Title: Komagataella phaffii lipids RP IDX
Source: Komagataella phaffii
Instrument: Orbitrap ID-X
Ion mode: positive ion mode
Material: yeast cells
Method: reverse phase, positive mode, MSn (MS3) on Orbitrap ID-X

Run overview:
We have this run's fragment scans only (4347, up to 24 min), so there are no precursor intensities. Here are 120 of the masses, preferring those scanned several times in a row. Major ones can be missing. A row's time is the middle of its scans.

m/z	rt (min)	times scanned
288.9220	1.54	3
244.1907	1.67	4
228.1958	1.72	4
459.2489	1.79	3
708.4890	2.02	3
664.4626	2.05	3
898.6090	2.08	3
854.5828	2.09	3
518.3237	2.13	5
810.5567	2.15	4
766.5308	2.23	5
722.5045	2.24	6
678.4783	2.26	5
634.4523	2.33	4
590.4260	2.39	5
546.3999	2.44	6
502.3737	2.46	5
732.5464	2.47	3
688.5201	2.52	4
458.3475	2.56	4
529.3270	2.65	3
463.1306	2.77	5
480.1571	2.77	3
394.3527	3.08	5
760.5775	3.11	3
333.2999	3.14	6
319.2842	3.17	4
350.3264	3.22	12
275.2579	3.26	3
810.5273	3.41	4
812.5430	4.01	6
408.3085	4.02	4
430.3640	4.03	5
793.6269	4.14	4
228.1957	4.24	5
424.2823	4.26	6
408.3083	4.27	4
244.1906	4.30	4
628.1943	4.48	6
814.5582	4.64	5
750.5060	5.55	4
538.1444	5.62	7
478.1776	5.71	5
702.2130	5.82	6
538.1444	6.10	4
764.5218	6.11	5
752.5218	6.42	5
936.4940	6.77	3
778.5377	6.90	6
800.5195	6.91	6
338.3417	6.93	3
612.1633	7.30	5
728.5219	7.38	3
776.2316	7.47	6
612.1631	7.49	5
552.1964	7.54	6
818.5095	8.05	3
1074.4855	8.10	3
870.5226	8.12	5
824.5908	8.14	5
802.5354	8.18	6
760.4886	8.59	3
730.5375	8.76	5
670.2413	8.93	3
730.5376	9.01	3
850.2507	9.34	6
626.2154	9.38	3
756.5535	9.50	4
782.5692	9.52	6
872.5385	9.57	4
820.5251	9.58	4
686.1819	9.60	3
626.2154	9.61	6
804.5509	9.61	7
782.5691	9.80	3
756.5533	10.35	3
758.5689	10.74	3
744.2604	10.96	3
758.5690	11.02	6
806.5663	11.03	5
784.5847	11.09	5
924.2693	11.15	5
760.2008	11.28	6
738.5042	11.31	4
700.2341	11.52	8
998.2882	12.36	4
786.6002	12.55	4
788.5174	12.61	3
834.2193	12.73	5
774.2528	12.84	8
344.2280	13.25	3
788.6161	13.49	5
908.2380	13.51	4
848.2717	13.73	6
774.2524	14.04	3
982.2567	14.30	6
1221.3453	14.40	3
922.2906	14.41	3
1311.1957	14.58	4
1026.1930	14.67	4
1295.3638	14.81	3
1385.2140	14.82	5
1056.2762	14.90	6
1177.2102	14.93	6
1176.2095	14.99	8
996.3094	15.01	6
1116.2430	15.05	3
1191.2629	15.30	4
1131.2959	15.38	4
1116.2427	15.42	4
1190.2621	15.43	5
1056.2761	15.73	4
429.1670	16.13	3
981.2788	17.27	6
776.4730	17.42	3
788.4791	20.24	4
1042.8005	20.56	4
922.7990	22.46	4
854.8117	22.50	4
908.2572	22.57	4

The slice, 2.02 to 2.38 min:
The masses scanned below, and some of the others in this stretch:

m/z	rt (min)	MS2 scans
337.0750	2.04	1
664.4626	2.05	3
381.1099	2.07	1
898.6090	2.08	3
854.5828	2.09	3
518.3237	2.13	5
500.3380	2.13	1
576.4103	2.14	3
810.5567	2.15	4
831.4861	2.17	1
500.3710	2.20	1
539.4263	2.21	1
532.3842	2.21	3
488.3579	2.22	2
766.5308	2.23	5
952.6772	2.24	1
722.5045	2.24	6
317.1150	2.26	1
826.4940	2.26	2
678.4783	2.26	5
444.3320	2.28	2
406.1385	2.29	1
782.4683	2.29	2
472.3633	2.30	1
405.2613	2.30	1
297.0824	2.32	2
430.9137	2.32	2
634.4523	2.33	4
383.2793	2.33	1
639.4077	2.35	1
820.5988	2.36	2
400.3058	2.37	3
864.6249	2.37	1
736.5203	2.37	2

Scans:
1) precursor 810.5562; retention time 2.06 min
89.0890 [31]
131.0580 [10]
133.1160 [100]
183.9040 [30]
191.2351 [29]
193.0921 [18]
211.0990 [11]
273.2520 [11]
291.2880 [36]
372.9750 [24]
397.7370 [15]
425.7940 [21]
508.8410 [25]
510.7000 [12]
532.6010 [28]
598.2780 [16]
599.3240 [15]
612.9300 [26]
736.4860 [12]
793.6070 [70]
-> Composition C41H80NO14+; not identified further. This scan alone may not settle the call.

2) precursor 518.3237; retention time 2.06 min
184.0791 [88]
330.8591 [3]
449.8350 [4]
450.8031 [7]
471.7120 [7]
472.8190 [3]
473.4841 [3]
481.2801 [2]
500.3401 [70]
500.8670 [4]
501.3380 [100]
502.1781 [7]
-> Ion formula probably C26H49NO7P+. This scan alone may not settle the call. Much of the strong signal is not assigned to this ion.

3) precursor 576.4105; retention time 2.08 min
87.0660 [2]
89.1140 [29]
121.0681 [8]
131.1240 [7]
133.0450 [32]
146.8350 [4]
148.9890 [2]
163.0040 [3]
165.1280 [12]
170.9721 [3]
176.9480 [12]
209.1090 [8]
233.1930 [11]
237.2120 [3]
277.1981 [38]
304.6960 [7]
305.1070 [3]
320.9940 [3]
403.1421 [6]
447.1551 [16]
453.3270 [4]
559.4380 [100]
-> Composition C30H58NO9+; not identified further. This scan alone may not settle the call. Much of the strong signal is not assigned to this ion.

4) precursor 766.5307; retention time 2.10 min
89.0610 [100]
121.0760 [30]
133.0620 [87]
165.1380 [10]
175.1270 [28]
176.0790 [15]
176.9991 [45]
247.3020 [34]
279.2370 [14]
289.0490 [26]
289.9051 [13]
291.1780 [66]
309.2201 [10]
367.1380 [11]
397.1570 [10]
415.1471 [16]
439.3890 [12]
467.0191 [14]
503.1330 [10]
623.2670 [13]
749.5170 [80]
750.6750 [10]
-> Ion formula probably C39H76NO13+. This scan alone may not settle the call.

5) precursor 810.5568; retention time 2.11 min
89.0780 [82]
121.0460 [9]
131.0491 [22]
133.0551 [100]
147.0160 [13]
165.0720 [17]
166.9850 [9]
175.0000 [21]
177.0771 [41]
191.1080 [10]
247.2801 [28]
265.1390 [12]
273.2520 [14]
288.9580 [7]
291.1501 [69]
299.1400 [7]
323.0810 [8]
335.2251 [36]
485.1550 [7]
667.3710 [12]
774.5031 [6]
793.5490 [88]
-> Composition C41H80NO14+; not identified further. This scan alone may not settle the call.

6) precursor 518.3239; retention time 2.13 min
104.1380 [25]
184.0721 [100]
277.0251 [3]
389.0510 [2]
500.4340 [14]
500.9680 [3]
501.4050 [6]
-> Tentatively the lipid LPC 18:3 (C26H48NO7P, [M+H]+).
Annotated peaks: 184.0721: C5H15NO4P+

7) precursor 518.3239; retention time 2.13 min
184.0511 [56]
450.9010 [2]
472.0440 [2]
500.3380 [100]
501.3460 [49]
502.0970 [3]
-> Ion formula probably C26H49NO7P+. This scan alone may not settle the call. Much of the strong signal is not assigned to this ion.

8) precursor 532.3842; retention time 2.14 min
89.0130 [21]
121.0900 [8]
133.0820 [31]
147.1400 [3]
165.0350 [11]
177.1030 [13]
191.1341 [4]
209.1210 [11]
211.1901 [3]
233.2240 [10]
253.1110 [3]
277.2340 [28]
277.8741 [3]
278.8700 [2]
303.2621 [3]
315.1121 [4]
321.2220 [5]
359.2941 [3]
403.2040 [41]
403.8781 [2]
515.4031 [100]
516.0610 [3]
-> Composition C28H54NO8+; not identified further. This scan alone may not settle the call. Much of the strong signal is not assigned to this ion.

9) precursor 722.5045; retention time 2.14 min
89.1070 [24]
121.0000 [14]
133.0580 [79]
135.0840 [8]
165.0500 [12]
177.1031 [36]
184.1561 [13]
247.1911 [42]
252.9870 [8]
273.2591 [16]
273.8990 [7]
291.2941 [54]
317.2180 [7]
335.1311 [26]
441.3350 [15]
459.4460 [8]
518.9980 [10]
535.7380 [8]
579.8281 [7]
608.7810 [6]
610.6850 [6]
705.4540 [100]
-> Composition C37H72NO12+; not identified further. This scan alone may not settle the call.

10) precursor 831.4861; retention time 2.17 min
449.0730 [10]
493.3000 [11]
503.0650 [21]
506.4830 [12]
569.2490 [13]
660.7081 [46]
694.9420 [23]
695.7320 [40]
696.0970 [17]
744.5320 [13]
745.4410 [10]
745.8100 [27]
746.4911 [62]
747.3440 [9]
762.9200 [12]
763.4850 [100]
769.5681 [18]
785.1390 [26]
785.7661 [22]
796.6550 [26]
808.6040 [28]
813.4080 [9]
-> Ion formula probably C41H76KO14+. This ion alone may not settle the call.

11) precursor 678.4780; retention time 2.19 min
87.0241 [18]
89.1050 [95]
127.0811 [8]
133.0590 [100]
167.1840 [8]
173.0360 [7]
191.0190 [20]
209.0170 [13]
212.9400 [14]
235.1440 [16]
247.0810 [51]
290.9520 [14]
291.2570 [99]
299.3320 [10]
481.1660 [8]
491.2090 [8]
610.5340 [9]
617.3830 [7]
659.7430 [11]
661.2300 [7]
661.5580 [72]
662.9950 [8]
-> Composition C35H68NO11+; not identified further. This scan alone may not settle the call.

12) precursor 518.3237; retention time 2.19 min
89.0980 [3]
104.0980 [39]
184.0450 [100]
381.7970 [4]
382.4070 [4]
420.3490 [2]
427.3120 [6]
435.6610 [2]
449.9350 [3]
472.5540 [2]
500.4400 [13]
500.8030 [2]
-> Composition C26H49NO7P+; not identified further. This scan alone may not settle the call.

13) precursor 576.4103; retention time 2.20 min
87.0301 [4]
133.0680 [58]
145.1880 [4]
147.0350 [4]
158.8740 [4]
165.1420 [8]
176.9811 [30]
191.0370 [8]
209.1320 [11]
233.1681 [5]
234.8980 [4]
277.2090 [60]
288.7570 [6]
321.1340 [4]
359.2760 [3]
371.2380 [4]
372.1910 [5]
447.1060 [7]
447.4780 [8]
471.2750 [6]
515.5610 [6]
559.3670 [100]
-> Composition C30H58NO9+; not identified further. This scan alone may not settle the call.

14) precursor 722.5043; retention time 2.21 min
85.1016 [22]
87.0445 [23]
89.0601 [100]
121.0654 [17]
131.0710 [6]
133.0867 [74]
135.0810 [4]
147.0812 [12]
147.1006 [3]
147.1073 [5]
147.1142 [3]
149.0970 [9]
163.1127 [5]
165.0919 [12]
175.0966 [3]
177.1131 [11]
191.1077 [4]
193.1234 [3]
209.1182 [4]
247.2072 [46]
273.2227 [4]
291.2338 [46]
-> Tentatively CCCCCCCCCc1ccc(OCCOCCOCCOCCOCCOCCOCCOCCOCCOCCOCCO)cc1 or a related isomer (C37H68O12, [M+NH4]+). Class: Phenol ethers. This scan alone may not settle the call.
Annotated peaks: 85.1016: C6H13+; 87.0445: C4H7O2+; 89.0601: C4H9O2+; 121.0654: C8H9O+; 131.0710: C6H11O3+; 133.0867: C6H13O3+; 135.0810: C9H11O+
Candidates for C37H68O12 [M+NH4]+, with the chance of each: CCCCCCCCCc1ccc(OCCOCCOCCOCCOCCOCCOCCOCCOCCOCCOCCO)cc1, p=31%; CCCCCCC(C)(C)c1ccc(OCCOCCOCCOCCOCCOCCOCCOCCOCCOCCOCCO)cc1, p=8%; CCC(C)CCC(CC)c1ccc(OCCOCCOCCOCCOCCOCCOCCOCCOCCOCCOCCO)cc1, p=3%; other, p=58%

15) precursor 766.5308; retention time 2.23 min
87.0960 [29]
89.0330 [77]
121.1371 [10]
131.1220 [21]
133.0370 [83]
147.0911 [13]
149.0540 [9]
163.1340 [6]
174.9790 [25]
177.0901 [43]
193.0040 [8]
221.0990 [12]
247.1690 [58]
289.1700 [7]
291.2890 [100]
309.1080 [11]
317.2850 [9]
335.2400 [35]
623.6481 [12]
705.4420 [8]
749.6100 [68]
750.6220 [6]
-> Composition C39H76NO13+; not identified further. This scan alone may not settle the call.

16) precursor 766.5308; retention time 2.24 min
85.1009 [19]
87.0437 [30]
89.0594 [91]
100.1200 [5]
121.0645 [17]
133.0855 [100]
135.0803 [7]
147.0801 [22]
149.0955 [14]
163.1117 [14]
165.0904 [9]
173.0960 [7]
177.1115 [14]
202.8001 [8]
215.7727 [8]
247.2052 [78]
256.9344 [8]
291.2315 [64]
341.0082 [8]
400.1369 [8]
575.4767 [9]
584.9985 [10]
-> Tentatively CCCCCCCCCc1ccc(OCCOCCOCCOCCOCCOCCOCCOCCOCCOCCOCCOCCO)cc1 or a related isomer (C39H72O13, [M+NH4]+).
Annotated peaks: 85.1009: C6H13+; 87.0437: C4H7O2+; 89.0594: C4H9O2+; 121.0645: C8H9O+; 133.0855: C6H13O3+; 135.0803: C9H11O+; 147.0801: C10H11O+; 149.0955: C10H13O+; 163.1117: C11H15O+; 165.0904: C10H13O2+; 173.0960: C12H13O+; 177.1115: C8H17O4+; 247.2052: C17H27O+; 291.2315: C19H31O2+
Candidates for C39H72O13 [M+NH4]+, with the chance of each: CCCCCCCCCc1ccc(OCCOCCOCCOCCOCCOCCOCCOCCOCCOCCOCCOCCO)cc1, p=33%; CCCCCCC(C)(C)c1ccc(OCCOCCOCCOCCOCCOCCOCCOCCOCCOCCOCCOCCO)cc1, p=4%; other, p=63%

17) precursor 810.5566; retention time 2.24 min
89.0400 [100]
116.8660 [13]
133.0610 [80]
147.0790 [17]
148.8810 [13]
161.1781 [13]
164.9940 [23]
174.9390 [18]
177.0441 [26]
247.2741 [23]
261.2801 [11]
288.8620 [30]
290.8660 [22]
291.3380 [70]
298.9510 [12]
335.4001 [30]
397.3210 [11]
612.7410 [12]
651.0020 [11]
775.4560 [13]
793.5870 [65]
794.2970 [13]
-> Composition C41H80NO14+; not identified further. This scan alone may not settle the call. Much of the strong signal is not assigned to this ion.

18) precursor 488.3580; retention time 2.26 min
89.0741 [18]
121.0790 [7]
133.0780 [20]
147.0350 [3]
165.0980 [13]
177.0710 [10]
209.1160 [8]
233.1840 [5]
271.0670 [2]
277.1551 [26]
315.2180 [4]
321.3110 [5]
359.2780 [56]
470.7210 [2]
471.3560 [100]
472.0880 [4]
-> Composition C26H50NO7+; not identified further. This scan alone may not settle the call.

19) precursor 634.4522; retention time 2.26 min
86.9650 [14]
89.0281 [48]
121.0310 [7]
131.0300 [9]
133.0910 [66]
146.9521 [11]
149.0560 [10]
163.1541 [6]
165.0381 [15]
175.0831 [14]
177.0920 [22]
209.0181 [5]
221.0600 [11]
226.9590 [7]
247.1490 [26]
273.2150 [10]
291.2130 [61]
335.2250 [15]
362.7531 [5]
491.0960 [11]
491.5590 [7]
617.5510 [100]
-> Composition C33H64NO10+; not identified further. This scan alone may not settle the call.

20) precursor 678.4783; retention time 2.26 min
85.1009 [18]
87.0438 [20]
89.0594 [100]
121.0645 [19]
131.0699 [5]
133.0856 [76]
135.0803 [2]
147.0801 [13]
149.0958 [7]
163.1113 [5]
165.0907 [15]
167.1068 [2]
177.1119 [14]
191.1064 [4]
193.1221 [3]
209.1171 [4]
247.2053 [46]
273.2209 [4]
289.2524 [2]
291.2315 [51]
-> Tentatively CCCCCCCCCc1ccc(OCCOCCOCCOCCOCCOCCOCCOCCOCCOCCO)cc1 or a related isomer (C35H64O11, [M+NH4]+). Class: Phenol ethers.
Annotated peaks: 85.1009: C6H13+; 87.0438: C4H7O2+; 89.0594: C4H9O2+; 121.0645: C8H9O+; 131.0699: C6H11O3+; 133.0856: C6H13O3+; 147.0801: C10H11O+; 149.0958: C10H13O+; 163.1113: C11H15O+; 165.0907: C10H13O2+; 177.1119: C8H17O4+; 209.1171: C12H17O3+; 247.2053: C17H27O+; 291.2315: C19H31O2+
Candidates for C35H64O11 [M+NH4]+, with the chance of each: CCCCCCCCCc1ccc(OCCOCCOCCOCCOCCOCCOCCOCCOCCOCCO)cc1, p=18%; CCCCCCC(C)(C)c1ccc(OCCOCCOCCOCCOCCOCCOCCOCCOCCOCCO)cc1, p=14%; CC(C)CC(C)CC(C)c1ccc(OCCOCCOCCOCCOCCOCCOCCOCCOCCOCCO)cc1, p=6%; other, p=62%

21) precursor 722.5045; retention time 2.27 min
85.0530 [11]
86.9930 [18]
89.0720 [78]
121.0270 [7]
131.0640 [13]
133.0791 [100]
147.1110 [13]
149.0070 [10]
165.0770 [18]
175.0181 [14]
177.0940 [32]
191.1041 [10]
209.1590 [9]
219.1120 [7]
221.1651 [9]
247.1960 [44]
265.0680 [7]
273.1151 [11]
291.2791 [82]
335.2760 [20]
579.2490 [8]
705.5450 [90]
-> Composition C37H72NO12+; not identified further. This scan alone may not settle the call. Much of the strong signal is not assigned to this ion.

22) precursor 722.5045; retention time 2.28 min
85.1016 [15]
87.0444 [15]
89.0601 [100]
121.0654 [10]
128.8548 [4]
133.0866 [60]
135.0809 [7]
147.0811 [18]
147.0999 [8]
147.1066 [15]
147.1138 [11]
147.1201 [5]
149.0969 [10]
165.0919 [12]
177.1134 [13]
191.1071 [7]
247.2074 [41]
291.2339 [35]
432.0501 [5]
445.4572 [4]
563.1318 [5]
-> Tentatively CCCCCCCCCc1ccc(OCCOCCOCCOCCOCCOCCOCCOCCOCCOCCOCCO)cc1 or a related isomer (C37H68O12, [M+NH4]+). Class: Phenol ethers. This scan alone may not settle the call.
Annotated peaks: 85.1016: C6H13+; 87.0444: C4H7O2+; 89.0601: C4H9O2+; 121.0654: C8H9O+; 133.0866: C6H13O3+; 135.0809: C9H11O+; 147.0811: C10H11O+; 191.1071: C12H15O2+
Candidates for C37H68O12 [M+NH4]+, with the chance of each: CCCCCCCCCc1ccc(OCCOCCOCCOCCOCCOCCOCCOCCOCCOCCOCCO)cc1, p=31%; CCCCCCC(C)(C)c1ccc(OCCOCCOCCOCCOCCOCCOCCOCCOCCOCCOCCO)cc1, p=8%; CCC(C)CCC(CC)c1ccc(OCCOCCOCCOCCOCCOCCOCCOCCOCCOCCOCCO)cc1, p=3%; other, p=58%

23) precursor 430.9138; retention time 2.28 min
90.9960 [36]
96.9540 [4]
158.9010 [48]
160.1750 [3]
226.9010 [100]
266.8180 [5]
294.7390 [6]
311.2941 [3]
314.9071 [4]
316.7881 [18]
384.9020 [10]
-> Likely salt cluster ion.

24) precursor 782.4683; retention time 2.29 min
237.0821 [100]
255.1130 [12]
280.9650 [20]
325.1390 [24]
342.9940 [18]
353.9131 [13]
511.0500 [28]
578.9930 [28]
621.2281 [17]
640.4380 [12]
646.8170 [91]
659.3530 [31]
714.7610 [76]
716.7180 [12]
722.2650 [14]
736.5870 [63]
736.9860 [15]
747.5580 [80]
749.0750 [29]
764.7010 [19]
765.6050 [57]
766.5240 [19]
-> Ion formula probably C41H68NO13+. Much of the strong signal is not assigned to this ion.

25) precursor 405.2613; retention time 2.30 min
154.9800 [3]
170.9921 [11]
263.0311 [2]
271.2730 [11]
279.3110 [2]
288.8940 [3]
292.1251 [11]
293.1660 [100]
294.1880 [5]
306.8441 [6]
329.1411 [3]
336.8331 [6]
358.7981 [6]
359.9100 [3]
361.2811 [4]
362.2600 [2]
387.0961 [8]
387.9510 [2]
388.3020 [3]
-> Ion formula probably C22H38NaO5+. This ion alone may not settle the call. Much of the strong signal is not assigned to this ion.

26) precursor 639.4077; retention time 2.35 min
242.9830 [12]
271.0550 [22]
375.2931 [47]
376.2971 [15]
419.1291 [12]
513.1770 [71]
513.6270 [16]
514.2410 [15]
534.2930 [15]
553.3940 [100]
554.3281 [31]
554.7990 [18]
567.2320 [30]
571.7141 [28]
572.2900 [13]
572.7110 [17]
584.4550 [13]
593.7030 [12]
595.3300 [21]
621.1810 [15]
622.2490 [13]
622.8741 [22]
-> Composition C33H60NaO10+; not identified further. This ion alone may not settle the call.

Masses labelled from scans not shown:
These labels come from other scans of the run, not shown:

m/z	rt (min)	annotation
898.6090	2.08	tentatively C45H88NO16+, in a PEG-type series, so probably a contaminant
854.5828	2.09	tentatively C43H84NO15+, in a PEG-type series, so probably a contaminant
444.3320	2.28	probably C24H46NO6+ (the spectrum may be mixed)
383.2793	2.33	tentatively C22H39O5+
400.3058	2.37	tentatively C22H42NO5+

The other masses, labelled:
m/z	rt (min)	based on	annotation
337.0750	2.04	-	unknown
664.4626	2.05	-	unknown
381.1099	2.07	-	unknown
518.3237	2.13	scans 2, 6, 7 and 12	tentatively LPC 18:3, C26H48NO7P [M+H]+
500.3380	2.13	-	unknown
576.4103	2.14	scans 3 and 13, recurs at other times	probably C30H58NO9+ (the spectrum may be mixed) (perhaps background, or a peak's tail)
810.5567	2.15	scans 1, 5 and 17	probably C41H80NO14+, in a PEG-type series, so probably a contaminant
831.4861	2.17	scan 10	tentatively C41H76KO14+
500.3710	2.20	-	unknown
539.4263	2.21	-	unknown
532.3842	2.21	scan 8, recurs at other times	probably C28H54NO8+ (the spectrum may be mixed) (perhaps background, or a peak's tail)
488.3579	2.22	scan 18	probably C26H50NO7+
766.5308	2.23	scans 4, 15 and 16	tentatively CCCCCCCCCc1ccc(OCCOCCOCCOCCOCCOCCOCCOCCOCCOCCOCCOCCO)cc1 or an isomer, C39H72O13 [M+NH4]+, usually a lab contaminant
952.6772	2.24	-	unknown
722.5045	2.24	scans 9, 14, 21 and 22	tentatively CCCCCCCCCc1ccc(OCCOCCOCCOCCOCCOCCOCCOCCOCCOCCOCCO)cc1 or an isomer, C37H68O12 [M+NH4]+, usually a lab contaminant
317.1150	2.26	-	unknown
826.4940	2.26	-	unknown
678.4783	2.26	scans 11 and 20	tentatively CCCCCCCCCc1ccc(OCCOCCOCCOCCOCCOCCOCCOCCOCCOCCO)cc1 or an isomer, C35H64O11 [M+NH4]+, usually a lab contaminant
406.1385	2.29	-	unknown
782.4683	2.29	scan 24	tentatively C41H68NO13+ (the spectrum may be mixed)
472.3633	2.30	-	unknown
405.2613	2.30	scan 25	tentatively C22H38NaO5+ (the spectrum may be mixed)
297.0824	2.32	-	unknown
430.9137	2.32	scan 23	probably a salt cluster ion
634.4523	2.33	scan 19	probably C33H64NO10+, in a PEG-type series, so probably a contaminant
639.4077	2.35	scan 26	probably C33H60NaO10+
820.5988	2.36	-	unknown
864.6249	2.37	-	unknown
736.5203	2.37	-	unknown